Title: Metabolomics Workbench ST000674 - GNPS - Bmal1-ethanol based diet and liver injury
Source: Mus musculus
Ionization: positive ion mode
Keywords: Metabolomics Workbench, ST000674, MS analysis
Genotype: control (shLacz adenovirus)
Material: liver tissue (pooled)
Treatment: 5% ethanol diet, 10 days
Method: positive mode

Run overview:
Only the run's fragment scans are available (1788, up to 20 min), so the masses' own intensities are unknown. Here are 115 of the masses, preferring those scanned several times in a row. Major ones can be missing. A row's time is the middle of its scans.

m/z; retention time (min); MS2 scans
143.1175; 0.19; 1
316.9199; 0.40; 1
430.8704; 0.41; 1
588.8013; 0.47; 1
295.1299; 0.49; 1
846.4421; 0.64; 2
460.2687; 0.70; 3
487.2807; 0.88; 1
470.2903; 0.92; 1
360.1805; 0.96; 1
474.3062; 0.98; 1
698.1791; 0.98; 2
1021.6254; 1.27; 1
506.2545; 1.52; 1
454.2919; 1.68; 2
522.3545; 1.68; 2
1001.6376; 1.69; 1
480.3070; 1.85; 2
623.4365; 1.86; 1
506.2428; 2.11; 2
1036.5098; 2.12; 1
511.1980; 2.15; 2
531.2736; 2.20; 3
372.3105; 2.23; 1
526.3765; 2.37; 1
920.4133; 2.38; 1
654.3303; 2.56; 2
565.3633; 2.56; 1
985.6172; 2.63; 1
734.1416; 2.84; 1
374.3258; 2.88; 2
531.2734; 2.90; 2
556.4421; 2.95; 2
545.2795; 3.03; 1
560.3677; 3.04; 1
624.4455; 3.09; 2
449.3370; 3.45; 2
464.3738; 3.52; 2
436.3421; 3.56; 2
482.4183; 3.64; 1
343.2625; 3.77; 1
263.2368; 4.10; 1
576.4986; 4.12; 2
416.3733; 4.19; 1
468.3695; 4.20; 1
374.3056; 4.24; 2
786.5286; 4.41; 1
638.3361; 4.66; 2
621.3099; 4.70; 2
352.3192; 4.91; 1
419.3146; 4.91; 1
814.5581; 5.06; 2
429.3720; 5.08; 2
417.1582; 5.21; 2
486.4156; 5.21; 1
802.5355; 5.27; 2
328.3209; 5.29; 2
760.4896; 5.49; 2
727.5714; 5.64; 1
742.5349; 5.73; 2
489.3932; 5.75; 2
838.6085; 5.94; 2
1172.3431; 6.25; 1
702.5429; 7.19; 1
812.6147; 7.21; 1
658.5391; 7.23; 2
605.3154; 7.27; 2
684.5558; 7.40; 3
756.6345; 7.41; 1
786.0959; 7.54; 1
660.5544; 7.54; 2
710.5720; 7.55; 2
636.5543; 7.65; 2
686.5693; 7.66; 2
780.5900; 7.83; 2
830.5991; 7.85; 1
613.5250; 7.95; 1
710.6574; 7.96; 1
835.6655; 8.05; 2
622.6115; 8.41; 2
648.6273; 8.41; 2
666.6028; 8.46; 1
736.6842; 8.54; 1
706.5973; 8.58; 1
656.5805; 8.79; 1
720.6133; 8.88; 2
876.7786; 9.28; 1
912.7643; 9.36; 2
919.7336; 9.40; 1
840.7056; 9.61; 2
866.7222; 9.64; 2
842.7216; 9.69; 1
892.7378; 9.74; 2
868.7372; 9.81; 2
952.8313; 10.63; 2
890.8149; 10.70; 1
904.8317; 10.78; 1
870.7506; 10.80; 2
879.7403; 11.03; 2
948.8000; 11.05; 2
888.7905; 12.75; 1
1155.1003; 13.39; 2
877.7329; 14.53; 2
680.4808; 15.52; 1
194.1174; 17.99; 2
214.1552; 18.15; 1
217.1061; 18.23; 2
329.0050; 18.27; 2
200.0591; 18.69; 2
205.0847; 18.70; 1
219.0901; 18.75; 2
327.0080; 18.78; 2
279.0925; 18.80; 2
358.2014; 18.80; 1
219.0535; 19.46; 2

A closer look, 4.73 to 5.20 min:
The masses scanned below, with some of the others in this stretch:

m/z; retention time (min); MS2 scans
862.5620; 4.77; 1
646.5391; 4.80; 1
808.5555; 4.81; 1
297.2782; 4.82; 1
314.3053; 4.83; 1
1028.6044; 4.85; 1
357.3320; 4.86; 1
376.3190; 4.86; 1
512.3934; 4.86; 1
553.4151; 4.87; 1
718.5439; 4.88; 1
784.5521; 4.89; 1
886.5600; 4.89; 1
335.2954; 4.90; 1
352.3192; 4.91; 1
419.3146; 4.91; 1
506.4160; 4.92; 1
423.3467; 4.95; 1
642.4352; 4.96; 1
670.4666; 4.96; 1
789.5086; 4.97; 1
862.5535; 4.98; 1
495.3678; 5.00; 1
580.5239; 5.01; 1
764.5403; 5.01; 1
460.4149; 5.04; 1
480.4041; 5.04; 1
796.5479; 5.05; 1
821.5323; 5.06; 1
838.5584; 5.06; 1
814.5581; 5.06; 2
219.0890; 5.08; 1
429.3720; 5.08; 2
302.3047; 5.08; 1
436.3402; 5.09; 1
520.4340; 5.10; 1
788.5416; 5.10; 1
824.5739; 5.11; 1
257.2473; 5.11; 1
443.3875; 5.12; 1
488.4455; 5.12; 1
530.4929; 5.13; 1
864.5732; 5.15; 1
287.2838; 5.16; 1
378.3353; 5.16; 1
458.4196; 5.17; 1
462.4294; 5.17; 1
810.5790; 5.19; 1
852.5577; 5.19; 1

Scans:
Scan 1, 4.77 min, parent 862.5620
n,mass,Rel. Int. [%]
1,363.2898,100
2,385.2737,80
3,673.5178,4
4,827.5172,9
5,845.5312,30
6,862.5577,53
Tentative composition C48H81NO10P+.

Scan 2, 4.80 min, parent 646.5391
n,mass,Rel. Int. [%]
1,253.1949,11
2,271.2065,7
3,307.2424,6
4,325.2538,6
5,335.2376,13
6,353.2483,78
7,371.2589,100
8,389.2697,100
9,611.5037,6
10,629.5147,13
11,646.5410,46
Tentative composition C40H72NO5+. (p = 0.65)

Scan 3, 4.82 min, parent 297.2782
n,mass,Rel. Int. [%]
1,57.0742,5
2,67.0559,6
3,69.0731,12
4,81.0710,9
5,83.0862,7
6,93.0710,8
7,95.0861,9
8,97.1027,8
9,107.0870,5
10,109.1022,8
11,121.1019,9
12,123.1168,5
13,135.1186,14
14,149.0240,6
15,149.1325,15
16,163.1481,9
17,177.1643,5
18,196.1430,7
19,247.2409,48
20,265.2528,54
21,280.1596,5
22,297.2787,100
The ion is C19H37O2+. (p = 1.00)

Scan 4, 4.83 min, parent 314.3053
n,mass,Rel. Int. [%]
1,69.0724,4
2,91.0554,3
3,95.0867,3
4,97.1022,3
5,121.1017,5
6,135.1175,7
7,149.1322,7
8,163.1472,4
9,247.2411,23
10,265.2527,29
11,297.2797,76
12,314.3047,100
Likely the lipid FA 18:1 methyl ester (C19H36O2, [M+NH4]+). (p = 0.72)

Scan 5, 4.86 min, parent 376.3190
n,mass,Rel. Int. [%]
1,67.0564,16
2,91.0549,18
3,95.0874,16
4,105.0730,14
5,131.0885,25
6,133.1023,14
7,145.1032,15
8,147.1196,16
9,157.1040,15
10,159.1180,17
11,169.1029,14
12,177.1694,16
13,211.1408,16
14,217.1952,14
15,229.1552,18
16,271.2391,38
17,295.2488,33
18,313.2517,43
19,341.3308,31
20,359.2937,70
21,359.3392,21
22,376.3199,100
Losses from the precursor: NH3 to 359.2937. By mass alone: 159.1180 C12H15+, 133.1023 C10H13+, 91.0549 C7H7+.

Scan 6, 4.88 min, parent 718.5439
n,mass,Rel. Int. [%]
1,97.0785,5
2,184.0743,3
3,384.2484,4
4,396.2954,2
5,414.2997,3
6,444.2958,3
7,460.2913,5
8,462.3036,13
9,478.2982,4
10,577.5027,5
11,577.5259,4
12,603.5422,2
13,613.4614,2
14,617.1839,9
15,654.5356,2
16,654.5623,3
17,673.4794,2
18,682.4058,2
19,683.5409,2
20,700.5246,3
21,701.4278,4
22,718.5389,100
Losses from the precursor: C2H8NO4P to 577.5259.

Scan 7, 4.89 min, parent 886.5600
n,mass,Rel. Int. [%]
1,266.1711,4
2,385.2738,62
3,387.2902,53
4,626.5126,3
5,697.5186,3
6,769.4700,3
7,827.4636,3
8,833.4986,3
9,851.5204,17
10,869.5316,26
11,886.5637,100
C50H81NO10P+; most likely C50H77O10P as [M+NH4]+. No structure assigned. (p = 0.96)

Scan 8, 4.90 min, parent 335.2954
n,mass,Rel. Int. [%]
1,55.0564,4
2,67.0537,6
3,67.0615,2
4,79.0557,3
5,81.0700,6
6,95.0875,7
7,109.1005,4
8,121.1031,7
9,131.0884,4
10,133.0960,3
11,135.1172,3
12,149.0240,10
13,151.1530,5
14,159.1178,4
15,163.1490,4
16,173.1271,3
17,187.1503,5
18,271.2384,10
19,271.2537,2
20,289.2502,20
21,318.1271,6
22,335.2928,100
Tentative composition C22H39O2+.

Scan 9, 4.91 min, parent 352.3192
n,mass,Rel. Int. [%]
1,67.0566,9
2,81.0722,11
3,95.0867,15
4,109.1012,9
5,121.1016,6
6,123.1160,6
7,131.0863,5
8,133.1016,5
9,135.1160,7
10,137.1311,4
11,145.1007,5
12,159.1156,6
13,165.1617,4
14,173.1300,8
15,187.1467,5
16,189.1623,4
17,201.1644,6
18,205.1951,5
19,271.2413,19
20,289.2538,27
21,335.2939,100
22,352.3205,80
Tentative composition C22H42NO2+. (p = 0.80)

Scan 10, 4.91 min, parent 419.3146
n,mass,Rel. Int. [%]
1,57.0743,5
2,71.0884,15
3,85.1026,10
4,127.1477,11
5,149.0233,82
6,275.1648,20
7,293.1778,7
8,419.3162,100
[M+H]+ of C26H42O4; probably Diisononyl phthalate, CC(C)CCCCCCOC(=O)c1ccccc1C(=O)OCCCCCCC(C)C or a near isomer. (p = 0.76)

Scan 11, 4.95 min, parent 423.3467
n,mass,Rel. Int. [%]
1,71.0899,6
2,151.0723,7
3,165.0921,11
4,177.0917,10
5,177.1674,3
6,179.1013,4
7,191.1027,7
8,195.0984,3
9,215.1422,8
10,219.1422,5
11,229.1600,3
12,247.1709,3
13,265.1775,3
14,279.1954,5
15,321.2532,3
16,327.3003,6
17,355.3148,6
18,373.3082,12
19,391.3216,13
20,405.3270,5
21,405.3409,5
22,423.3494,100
Tentative formulas, best first: C26H47O4+, score 0.60. If right, neutral C26H46O4, [M+H]+. Losses from the precursor: CH4O to 391.3216. By mass alone: 165.0921 C10H13O2+.

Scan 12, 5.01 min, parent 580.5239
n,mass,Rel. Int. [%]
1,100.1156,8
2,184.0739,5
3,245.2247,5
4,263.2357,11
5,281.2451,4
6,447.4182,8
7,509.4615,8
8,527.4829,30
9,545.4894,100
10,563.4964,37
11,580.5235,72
Tentative formulas, best first: C35H70N3OS+, score 0.09. Losses from the precursor: NH3 to 563.4964, H2O + NH3 to 545.4894.

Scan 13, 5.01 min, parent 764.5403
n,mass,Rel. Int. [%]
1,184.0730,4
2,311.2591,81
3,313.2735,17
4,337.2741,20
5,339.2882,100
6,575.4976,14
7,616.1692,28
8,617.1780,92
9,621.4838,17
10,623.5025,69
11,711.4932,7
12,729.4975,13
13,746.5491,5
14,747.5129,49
Tentative composition C40H79NO10P+.

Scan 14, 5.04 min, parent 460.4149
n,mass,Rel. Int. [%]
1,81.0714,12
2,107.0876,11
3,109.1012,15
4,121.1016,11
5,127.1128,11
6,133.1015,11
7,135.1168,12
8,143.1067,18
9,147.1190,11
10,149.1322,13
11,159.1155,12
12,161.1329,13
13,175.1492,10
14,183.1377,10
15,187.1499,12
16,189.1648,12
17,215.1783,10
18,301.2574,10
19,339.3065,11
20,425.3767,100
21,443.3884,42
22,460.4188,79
C30H54NO2+; most likely C30H50O2 as [M+NH4]+. No structure assigned. (p = 0.93)

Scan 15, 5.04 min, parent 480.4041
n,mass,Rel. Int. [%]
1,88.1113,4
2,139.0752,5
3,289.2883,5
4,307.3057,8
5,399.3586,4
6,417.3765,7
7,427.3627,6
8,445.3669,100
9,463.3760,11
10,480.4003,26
C29H54NO4+; most likely C29H50O4 as [M+NH4]+. No structure assigned. (p = 0.93)

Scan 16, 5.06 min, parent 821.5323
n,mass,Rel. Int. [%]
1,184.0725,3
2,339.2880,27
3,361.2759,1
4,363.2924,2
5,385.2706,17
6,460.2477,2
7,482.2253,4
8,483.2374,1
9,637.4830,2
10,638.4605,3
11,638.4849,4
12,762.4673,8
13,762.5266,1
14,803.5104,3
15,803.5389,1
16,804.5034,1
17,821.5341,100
Tentative composition C46H78O10P+.

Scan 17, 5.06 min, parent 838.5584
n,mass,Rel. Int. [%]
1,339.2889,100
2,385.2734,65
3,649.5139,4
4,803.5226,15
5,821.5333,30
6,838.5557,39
Tentative composition C46H81NO10P+.

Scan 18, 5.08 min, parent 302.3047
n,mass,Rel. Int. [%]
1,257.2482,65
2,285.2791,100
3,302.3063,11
The ion is C18H40NO2+. (p = 1.00) Class: Fatty Acyls.

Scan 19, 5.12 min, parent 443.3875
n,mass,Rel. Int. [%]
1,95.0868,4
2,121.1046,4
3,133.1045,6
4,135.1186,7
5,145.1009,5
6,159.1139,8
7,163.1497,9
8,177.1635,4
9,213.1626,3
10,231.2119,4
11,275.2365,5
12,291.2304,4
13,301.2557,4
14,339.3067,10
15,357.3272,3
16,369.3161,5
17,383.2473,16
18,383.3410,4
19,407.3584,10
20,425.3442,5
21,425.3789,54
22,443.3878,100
Appears at about the same time as scan 14, and together they fit one molecule, C30H50O2, as [M+NH4]+ there and [M+H]+ here. That would make the ion C30H51O2+.
Possible structures for C30H50O2 [M+H]+ (probability): CC(CCC1OC1(C)C)C1CCC2(C)C3=C(CCC12C)C1(C)CCC(O)C(C)(C)C1CC3: 0.10 | Myricadiol, CC1(C)CCC2(CO)CC=C3C(C)(CCC4C3(C)CCC3C(C)(C)C(O)CCC43C)C2C1: 0.04 | other: 0.86

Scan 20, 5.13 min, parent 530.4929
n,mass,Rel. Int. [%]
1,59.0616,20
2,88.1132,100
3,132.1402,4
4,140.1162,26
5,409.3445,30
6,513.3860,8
Tentative formulas, best first: C35H64NO2+, score 0.24. By mass alone: 88.1132 C5H14N+.

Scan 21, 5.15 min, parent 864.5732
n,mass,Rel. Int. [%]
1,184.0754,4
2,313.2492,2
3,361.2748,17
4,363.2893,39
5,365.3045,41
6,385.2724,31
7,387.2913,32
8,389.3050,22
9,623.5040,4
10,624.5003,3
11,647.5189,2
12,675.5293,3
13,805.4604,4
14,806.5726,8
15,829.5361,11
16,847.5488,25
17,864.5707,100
The ion is C48H83NO10P+. (p = 0.91) Class: Glycerophospholipids.

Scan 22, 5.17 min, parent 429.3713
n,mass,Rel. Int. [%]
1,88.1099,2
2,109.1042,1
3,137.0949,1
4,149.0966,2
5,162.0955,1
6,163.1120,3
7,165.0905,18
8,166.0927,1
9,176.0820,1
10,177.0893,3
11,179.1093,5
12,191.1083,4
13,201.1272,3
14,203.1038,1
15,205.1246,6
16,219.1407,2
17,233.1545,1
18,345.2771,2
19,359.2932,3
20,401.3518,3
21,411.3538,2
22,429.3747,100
C29H49O2+; most likely C29H48O2 as [M+H]+. No structure assigned. (p = 0.79). Class: Prenol lipids. This scan alone may not settle the call.
Possible structures for C29H48O2 [M+H]+ (probability): Cc1c(C)c2c(c(C)c1O)CCC(C)(C=CCC(C)CCCC(C)CCCC(C)C)O2: 0.17 | Cc1c(C)c2c(c(C)c1O)CCC(C)(CCCC(C)CCCC(C)CCC1CC1C)O2: 0.05 | C=C(C)C(CCC(C)CCCC(C)C)CCC1(C)CCc2c(C)c(O)c(C)c(C)c2O1: 0.04 | CCCCCCCCCCCCCC=CCC1(C)CCc2c(C)c(O)c(C)c(C)c2O1: 0.03 | other: 0.71

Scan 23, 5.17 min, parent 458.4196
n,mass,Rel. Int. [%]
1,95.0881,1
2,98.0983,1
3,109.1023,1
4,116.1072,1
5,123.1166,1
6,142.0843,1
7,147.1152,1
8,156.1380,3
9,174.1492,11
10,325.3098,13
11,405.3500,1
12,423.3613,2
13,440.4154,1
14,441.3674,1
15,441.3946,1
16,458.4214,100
C27H56NO4+; most likely C27H55NO4 as [M+H]+. No structure assigned. (p = 0.92). Class: Fatty Acyls.
Possible structures for C27H55NO4 [M+H]+ (probability): CCCCCCCCCCCCCCCCCC(=O)OC(C)CN(CC(C)O)CC(C)O (in silico): 0.10 | other: 0.90

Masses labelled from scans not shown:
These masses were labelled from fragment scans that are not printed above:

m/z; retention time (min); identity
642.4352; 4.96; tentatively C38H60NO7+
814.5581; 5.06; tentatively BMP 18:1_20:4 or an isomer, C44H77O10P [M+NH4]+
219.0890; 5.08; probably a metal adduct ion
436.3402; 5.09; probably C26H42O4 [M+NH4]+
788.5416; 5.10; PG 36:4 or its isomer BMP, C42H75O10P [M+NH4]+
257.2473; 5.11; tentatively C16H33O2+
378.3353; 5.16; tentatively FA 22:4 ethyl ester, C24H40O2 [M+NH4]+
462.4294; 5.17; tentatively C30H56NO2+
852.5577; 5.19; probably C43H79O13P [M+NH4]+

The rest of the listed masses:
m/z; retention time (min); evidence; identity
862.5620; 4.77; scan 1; tentatively C48H81NO10P+
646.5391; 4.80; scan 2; tentatively C40H72NO5+
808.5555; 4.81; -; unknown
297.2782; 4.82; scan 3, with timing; probably [M+H]+ of the molecule that gives 314.3053 (likely FA 18:1 methyl ester)
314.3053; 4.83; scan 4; likely FA 18:1 methyl ester, C19H36O2 [M+NH4]+
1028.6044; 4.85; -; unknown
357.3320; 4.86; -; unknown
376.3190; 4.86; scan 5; unknown
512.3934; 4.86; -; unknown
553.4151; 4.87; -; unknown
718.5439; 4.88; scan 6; unknown
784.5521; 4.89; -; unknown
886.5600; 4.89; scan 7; probably C50H77O10P [M+NH4]+
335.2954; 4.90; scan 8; tentatively C22H39O2+
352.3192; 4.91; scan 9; tentatively C22H42NO2+
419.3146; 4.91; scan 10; likely Diisononyl phthalate or an isomer, C26H42O4 [M+H]+, usually a lab contaminant
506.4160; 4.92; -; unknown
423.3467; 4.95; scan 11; unknown
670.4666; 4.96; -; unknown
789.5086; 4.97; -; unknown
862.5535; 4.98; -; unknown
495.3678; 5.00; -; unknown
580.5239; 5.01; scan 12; unknown
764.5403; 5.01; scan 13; tentatively C40H79NO10P+
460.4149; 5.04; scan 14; probably C30H50O2 [M+NH4]+
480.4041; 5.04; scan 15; probably C29H50O4 [M+NH4]+
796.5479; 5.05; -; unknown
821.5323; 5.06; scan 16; tentatively C46H78O10P+
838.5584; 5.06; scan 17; tentatively C46H81NO10P+
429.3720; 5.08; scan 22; probably C29H48O2 [M+H]+
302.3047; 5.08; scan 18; C18H40NO2+
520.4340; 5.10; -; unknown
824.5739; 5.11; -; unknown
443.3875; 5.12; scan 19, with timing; probably [M+H]+ of the molecule that gives 460.4149 (C30H50O2)
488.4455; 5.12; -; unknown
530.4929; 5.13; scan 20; unknown
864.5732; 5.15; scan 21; C48H83NO10P+
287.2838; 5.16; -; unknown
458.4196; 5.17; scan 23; probably C27H55NO4 [M+H]+
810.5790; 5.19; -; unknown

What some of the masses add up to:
- At 4.83 min, 2 masses probably come from one molecule, likely FA 18:1 methyl ester (C19H36O2): 314.3053 [M+NH4]+ and 297.2782 [M+H]+.
- At 5.04 min, 2 masses probably come from one molecule, C30H50O2: 460.4149 [M+NH4]+ and 443.3875 [M+H]+.